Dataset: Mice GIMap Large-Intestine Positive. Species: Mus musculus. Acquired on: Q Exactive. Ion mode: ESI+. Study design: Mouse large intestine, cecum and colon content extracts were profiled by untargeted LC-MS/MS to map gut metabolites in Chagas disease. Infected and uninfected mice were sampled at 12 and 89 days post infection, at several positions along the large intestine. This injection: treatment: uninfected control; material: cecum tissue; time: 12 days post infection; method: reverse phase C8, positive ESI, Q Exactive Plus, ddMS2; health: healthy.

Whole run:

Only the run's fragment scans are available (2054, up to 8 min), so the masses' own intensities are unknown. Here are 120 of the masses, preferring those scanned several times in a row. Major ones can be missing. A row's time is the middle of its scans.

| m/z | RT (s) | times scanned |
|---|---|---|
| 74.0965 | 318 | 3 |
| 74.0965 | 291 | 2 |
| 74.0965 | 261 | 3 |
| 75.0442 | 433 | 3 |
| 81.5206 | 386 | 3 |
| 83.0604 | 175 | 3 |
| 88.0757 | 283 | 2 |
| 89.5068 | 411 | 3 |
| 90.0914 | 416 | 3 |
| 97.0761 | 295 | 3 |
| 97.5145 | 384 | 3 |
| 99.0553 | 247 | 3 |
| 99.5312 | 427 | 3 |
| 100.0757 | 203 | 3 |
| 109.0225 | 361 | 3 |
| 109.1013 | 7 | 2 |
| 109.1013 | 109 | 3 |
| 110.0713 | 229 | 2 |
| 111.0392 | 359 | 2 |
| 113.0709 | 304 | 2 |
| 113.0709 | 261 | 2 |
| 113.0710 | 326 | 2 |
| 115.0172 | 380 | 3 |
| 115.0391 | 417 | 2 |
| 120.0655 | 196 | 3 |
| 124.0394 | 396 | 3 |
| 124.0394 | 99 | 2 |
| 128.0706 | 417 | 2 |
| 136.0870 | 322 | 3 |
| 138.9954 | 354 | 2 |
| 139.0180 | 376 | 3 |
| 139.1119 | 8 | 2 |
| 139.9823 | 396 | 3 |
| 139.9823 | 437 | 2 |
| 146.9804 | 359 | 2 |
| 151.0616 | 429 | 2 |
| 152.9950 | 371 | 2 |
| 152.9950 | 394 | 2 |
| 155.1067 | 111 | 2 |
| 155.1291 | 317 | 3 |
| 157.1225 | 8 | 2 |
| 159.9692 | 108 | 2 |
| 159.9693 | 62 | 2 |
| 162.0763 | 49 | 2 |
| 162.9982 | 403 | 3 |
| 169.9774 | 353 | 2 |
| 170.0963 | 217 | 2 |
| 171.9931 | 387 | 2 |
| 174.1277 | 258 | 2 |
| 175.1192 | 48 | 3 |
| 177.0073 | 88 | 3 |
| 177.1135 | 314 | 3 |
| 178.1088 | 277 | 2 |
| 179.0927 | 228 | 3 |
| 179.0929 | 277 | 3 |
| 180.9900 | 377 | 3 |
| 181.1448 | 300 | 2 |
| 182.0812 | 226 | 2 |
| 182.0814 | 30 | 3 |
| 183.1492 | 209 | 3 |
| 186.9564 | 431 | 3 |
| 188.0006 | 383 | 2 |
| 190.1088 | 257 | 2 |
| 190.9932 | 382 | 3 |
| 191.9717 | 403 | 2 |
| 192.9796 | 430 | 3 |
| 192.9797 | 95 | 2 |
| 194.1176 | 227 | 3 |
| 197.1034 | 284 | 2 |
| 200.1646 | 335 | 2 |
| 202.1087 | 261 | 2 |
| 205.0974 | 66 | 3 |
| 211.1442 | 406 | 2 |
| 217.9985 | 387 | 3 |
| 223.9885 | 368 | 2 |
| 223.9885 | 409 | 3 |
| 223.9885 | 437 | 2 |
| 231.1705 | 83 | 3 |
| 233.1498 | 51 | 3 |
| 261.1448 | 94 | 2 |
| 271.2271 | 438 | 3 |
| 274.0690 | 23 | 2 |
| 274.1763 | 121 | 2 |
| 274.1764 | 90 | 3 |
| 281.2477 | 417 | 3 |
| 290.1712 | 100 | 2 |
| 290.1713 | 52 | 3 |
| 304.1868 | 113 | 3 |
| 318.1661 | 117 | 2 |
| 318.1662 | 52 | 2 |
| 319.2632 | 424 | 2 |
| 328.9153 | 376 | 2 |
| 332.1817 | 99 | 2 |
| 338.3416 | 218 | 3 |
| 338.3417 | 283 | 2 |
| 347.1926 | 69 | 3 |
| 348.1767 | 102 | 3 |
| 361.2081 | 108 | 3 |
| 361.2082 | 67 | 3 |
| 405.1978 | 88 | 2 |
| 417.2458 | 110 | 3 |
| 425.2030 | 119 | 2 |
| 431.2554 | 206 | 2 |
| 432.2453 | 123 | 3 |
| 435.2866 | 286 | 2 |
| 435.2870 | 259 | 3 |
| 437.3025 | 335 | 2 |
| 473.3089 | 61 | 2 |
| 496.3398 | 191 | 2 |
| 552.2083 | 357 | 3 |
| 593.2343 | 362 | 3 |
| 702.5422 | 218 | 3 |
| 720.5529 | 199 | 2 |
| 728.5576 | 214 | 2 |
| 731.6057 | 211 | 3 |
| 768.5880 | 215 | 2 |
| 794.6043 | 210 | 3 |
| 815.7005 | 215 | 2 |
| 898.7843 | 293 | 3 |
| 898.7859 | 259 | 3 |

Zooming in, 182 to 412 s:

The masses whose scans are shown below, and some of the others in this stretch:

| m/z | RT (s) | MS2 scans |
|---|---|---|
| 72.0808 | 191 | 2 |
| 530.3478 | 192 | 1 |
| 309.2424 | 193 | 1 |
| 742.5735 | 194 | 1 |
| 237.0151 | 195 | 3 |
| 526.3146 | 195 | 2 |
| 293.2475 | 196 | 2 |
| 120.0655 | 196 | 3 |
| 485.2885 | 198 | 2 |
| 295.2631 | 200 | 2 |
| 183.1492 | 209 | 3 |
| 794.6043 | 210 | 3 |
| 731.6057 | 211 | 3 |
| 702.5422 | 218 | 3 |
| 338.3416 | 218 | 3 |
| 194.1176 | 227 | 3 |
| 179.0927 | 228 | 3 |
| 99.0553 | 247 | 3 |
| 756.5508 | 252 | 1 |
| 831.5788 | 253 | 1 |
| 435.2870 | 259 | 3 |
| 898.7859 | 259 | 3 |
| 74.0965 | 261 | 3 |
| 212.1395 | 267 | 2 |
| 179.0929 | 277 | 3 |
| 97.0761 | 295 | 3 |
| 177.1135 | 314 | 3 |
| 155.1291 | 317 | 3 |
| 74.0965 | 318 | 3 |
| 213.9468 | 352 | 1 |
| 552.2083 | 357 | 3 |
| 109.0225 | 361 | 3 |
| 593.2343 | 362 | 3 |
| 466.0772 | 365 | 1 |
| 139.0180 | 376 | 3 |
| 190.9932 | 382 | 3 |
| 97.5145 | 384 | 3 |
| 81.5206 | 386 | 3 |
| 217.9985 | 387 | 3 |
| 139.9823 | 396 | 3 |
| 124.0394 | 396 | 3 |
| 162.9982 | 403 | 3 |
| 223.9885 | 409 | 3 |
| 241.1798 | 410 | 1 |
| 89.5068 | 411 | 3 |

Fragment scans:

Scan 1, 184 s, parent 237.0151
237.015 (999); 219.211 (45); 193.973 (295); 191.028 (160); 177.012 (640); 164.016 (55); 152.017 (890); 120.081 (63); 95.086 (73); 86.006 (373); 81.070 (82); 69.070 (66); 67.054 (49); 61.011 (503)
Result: [M+H]+ of C10H8N2OS2; best candidate, uncertain: 2-(4,5-dihydro-1,3-thiazol-2-yl)-1,3-benzothiazol-6-ol, Oc1ccc2nc(C3=NCCS3)sc2c1. Confidence 0.52.
Peaks: 61.011 = C2H5S+ loss of C8H4N2OS; 86.006 = C3H4NS+ loss of C7H5NOS; 152.017 = C7H6NOS+ loss of C3H3NS; 164.016 = C8H6NOS+ loss of C2H3NS; 177.012 = C8H5N2OS+ loss of C2H4S; 191.028 = C9H7N2OS+ loss of CH2S; 237.015 = C10H9N2OS2+ precursor
Possible structures for C10H8N2OS2 [M+H]+ (probability): 2-(4,5-dihydro-1,3-thiazol-2-yl)-1,3-benzothiazol-6-ol, Oc1ccc2nc(C3=NCCS3)sc2c1: 52%; 2-(4,5-dihydro-1,3-thiazol-2-yl)-1,2-benzothiazol-3-one, O=c1c2ccccc2sn1C1=NCCS1: 4%; 2-(4,5-dihydro-1,3-thiazol-2-yl)-1,3-benzothiazol-4-ol, Oc1cccc2sc(C3=NCCS3)nc12: 4%; not listed: 40%

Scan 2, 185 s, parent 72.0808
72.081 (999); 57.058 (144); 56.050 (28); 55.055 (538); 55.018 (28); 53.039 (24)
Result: Composition C4H10N+; not identified further. Confidence 1.00.
Peaks: 55.055 = C4H7+ loss of NH3; 56.050 = C3H6N+ loss of CH4; 72.081 = C4H10N+ precursor

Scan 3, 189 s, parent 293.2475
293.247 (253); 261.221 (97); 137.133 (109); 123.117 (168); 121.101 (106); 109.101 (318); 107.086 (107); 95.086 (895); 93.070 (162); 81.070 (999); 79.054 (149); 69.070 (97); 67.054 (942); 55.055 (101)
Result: A weak lead: FA 18:3 methyl ester, C19H32O2, [M+H]+. Confidence 0.59.
Peaks: 55.055 = C4H7+; 67.054 = C5H7+; 69.070 = C5H9+; 79.054 = C6H7+; 81.070 = C6H9+; 93.070 = C7H9+; 95.086 = C7H11+ loss of C12H22O2; 107.086 = C8H11+ loss of C11H22O2; 109.101 = C8H13+ loss of C11H20O2; 121.101 = C9H13+ loss of C10H20O2; 123.117 = C9H15+ loss of C10H18O2; 137.133 = C10H17+ loss of C9H16O2; 261.221 = C18H29O+ loss of CH4O; 293.247 = C19H33O2+ precursor

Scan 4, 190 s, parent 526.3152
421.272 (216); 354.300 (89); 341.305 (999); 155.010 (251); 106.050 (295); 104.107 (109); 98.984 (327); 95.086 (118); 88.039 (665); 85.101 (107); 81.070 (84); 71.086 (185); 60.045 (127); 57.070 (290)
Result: A weak lead: LPS 18:0, C24H48NO9P, [M+H]+. Confidence 0.69.
Peaks: 57.070 = C4H9+; 60.045 = C2H6NO+; 71.086 = C5H11+; 81.070 = C6H9+; 85.101 = C6H13+; 88.039 = C3H6NO2+; 95.086 = C7H11+; 98.984 = H4O4P+; 104.107 = C5H14NO+; 106.050 = C3H8NO3+; 155.010 = C3H8O5P+; 341.305 = C21H41O3+ loss of C3H8NO6P; 354.300 = C21H40NO3+ loss of C3H9O6P; 421.272 = C21H42O6P+ loss of C3H7NO3

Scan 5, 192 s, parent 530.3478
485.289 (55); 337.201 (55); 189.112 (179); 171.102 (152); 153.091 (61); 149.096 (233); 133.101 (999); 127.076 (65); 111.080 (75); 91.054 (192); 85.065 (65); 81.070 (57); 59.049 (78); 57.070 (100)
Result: Ion C31H48NO6+, likely [M+NH4]+ of C31H44O6; structure open. Confidence 0.89. Class: Benzene and substituted derivatives.
Peaks: 57.070 = C4H9+; 59.049 = C3H7O+; 81.070 = C6H9+; 85.065 = C5H9O+; 91.054 = C7H7+; 111.080 = C7H11O+; 127.076 = C7H11O2+; 133.101 = C10H13+; 149.096 = C10H13O+; 153.091 = C9H13O2+; 171.102 = C9H15O3+; 189.112 = C9H17O4+; 337.201 = C19H29O5+ loss of C12H19NO; 485.289 = C29H41O6+ loss of C2H7N

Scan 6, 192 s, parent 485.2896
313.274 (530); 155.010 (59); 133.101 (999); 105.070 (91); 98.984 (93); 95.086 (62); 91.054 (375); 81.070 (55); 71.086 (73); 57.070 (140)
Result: A weak lead: LPG 16:0, C22H45O9P, [M+H]+. Confidence 0.64.
Peaks: 57.070 = C4H9+; 71.086 = C5H11+; 81.070 = C6H9+; 91.054 = C7H7+; 95.086 = C7H11+; 98.984 = H4O4P+; 105.070 = C8H9+; 133.101 = C10H13+; 155.010 = C3H8O5P+; 313.274 = C19H37O3+ loss of C3H9O6P

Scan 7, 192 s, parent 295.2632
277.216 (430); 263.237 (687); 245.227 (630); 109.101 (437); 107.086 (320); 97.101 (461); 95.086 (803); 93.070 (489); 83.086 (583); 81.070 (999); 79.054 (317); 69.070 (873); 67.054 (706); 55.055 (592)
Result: A weak lead: FA 18:1;O methyl ester, C19H36O3, [M+H-H2O]+. Confidence 0.66.
Peaks: 55.055 = C4H7+; 67.054 = C5H7+; 69.070 = C5H9+; 79.054 = C6H7+; 81.070 = C6H9+; 83.086 = C6H11+; 93.070 = C7H9+; 95.086 = C7H11+; 97.101 = C7H13+ loss of C12H22O2; 107.086 = C8H11+ loss of C11H24O2; 109.101 = C8H13+ loss of C11H22O2; 245.227 = C18H29+; 263.237 = C18H31O+ loss of CH4O

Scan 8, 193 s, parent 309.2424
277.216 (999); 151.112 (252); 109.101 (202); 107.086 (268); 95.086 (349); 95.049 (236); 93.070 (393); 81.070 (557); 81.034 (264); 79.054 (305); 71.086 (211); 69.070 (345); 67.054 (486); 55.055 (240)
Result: A weak lead: FA 18:3;O methyl ester, C19H32O3, [M+H]+. Confidence 0.64.
Peaks: 55.055 = C4H7+; 67.054 = C5H7+; 69.070 = C5H9+; 71.086 = C5H11+; 79.054 = C6H7+; 81.034 = C5H5O+; 81.070 = C6H9+; 93.070 = C7H9+; 95.049 = C6H7O+; 95.086 = C7H11+; 107.086 = C8H11+; 109.101 = C8H13+; 151.112 = C10H15O+ loss of C9H18O2; 277.216 = C18H29O2+ loss of CH4O

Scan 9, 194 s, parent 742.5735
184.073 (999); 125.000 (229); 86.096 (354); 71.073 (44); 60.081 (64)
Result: Likely the lipid PC O-34:3 (C42H80NO7P, [M+H]+). Confidence 0.88.
Peaks: 60.081 = C3H10N+; 86.096 = C5H12N+; 125.000 = C2H6O4P+; 184.073 = C5H15NO4P+

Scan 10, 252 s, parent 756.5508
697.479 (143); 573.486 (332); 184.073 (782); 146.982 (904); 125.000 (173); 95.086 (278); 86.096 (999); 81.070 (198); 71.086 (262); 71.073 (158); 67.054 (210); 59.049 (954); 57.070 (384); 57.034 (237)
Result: Likely the lipid PC 34:3 (C42H78NO8P, [M+H]+). A better scan would help confirm this. Confidence 0.75.
Peaks: 57.034 = C3H5O+; 57.070 = C4H9+; 59.049 = C3H7O+; 67.054 = C5H7+; 71.086 = C5H11+; 81.070 = C6H9+; 86.096 = C5H12N+; 95.086 = C7H11+; 125.000 = C2H6O4P+; 184.073 = C5H15NO4P+; 573.486 = C37H65O4+ loss of C5H14NO4P; 697.479 = C39H70O8P+ loss of C3H9N

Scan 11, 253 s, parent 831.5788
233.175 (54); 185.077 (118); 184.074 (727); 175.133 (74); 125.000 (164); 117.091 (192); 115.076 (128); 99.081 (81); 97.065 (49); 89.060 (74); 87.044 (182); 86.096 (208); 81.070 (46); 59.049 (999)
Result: Small ions: 117.091 C6H13O2+, 115.076 C6H11O2+, 99.081 C6H11O+, 89.060 C4H9O2+, 87.044 C4H7O2+, 86.096 C5H12N+, 59.049 C3H7O+. Formula: undetermined. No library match.

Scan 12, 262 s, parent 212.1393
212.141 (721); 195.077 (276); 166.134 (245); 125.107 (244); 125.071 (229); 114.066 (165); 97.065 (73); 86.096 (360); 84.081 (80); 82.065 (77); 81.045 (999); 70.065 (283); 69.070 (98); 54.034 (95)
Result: Mass differences fit CH2O2 to 166.134. Tentative formulas, best first: C10H18N3O2+, score 0.87. If right, neutral C10H17N3O2, [M+H]+. Under C10H18N3O2+: fragments: 166.134 C9H16N3+, 125.107 C7H13N2+, 125.071 C6H9N2O+, 114.066 C4H8N3O+, 97.065 C6H9O+, 86.096 C5H12N+, 84.081 C5H10N+, 82.065 C5H8N+, 81.045 C4H5N2+, 70.065 C4H8N+, 69.070 C5H9+, 54.034 C3H4N+. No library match.

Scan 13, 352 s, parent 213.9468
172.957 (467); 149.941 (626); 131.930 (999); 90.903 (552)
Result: Likely inorganic or metal-containing ion. Confidence 0.80.

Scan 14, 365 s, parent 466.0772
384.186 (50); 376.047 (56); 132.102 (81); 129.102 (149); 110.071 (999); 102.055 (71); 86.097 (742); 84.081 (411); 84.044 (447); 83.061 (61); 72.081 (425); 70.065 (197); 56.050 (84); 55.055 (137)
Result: Small ions: 132.102 C6H14NO2+, 129.102 C6H13N2O+, 110.071 C5H8N3+, 102.055 C4H8NO2+, 86.097 C5H12N+, 84.081 C5H10N+, 84.044 C4H6NO+, 83.061 C4H7N2+, 72.081 C4H10N+, 70.065 C4H8N+, 56.050 C3H6N+, 55.055 C4H7+. Possible markers: 110.071 (histidine immonium), 86.097 (leucine or isoleucine immonium), 84.081 (lysine or pipecolate immonium). Tentative formulas, best first: C15H22N3O10P2+, score 0.16. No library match.

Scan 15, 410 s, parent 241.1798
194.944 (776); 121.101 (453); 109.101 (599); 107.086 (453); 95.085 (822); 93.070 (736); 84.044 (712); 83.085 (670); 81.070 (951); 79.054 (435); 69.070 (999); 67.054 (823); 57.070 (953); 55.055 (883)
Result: Small ions: 121.101 C9H13+, 109.101 C8H13+, 107.086 C8H11+, 95.085 C7H11+, 93.070 C7H9+, 83.085 C6H11+, 81.070 C6H9+, 79.054 C6H7+, 69.070 C5H9+, 67.054 C5H7+, 57.070 C4H9+, 55.055 C4H7+. Formula: undetermined. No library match.

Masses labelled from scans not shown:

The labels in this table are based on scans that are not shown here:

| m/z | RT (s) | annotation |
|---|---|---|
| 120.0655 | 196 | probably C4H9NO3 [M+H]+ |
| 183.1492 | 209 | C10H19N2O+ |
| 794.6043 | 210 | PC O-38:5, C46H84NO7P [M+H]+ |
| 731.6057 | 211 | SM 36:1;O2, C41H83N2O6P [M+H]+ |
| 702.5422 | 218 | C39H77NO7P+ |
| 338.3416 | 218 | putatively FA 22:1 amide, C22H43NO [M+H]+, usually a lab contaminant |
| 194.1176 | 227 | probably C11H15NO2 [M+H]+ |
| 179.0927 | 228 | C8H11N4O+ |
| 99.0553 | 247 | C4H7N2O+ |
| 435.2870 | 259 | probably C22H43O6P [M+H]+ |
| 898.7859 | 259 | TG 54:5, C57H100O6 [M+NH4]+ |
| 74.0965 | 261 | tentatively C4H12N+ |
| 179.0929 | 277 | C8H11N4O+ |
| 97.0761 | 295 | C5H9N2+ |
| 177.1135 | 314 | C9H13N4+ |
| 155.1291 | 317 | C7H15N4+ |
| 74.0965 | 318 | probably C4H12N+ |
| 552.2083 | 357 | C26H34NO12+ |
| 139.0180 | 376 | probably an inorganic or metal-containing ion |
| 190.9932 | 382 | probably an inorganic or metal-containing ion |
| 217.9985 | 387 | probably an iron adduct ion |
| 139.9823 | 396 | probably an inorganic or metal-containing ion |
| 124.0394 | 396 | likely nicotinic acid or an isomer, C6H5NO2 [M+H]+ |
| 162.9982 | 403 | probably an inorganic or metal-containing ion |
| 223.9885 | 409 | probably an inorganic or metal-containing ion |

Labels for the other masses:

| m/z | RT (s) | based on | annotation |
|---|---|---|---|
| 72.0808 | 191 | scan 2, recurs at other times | C4H10N+ (perhaps background, or a peak's tail) |
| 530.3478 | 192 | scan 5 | probably C31H44O6 [M+NH4]+ |
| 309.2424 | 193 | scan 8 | tentatively FA 18:3;O methyl ester, C19H32O3 [M+H]+ |
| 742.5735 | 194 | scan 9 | likely PC O-34:3, C42H80NO7P [M+H]+ |
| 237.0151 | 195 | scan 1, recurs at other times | tentatively 2-(4,5-dihydro-1,3-thiazol-2-yl)-1,3-benzothiazol-6-ol, C10H8N2OS2 [M+H]+ (perhaps background, or a peak's tail) |
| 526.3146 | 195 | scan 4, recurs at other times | tentatively LPS 18:0, C24H48NO9P [M+H]+ (perhaps background, or a peak's tail) |
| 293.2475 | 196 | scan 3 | tentatively FA 18:3 methyl ester, C19H32O2 [M+H]+ |
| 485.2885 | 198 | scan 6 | tentatively LPG 16:0, C22H45O9P [M+H]+ |
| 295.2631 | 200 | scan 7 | tentatively FA 18:1;O methyl ester, C19H36O3 [M+H-H2O]+ |
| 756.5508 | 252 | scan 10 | likely PC 34:3, C42H78NO8P [M+H]+ |
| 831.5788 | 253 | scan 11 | unknown |
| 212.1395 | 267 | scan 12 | unknown |
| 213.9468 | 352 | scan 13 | probably an inorganic or metal-containing ion |
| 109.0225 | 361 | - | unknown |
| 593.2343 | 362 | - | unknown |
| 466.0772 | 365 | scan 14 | unknown |
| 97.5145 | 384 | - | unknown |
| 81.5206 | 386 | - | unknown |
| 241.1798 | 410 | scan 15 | unknown |
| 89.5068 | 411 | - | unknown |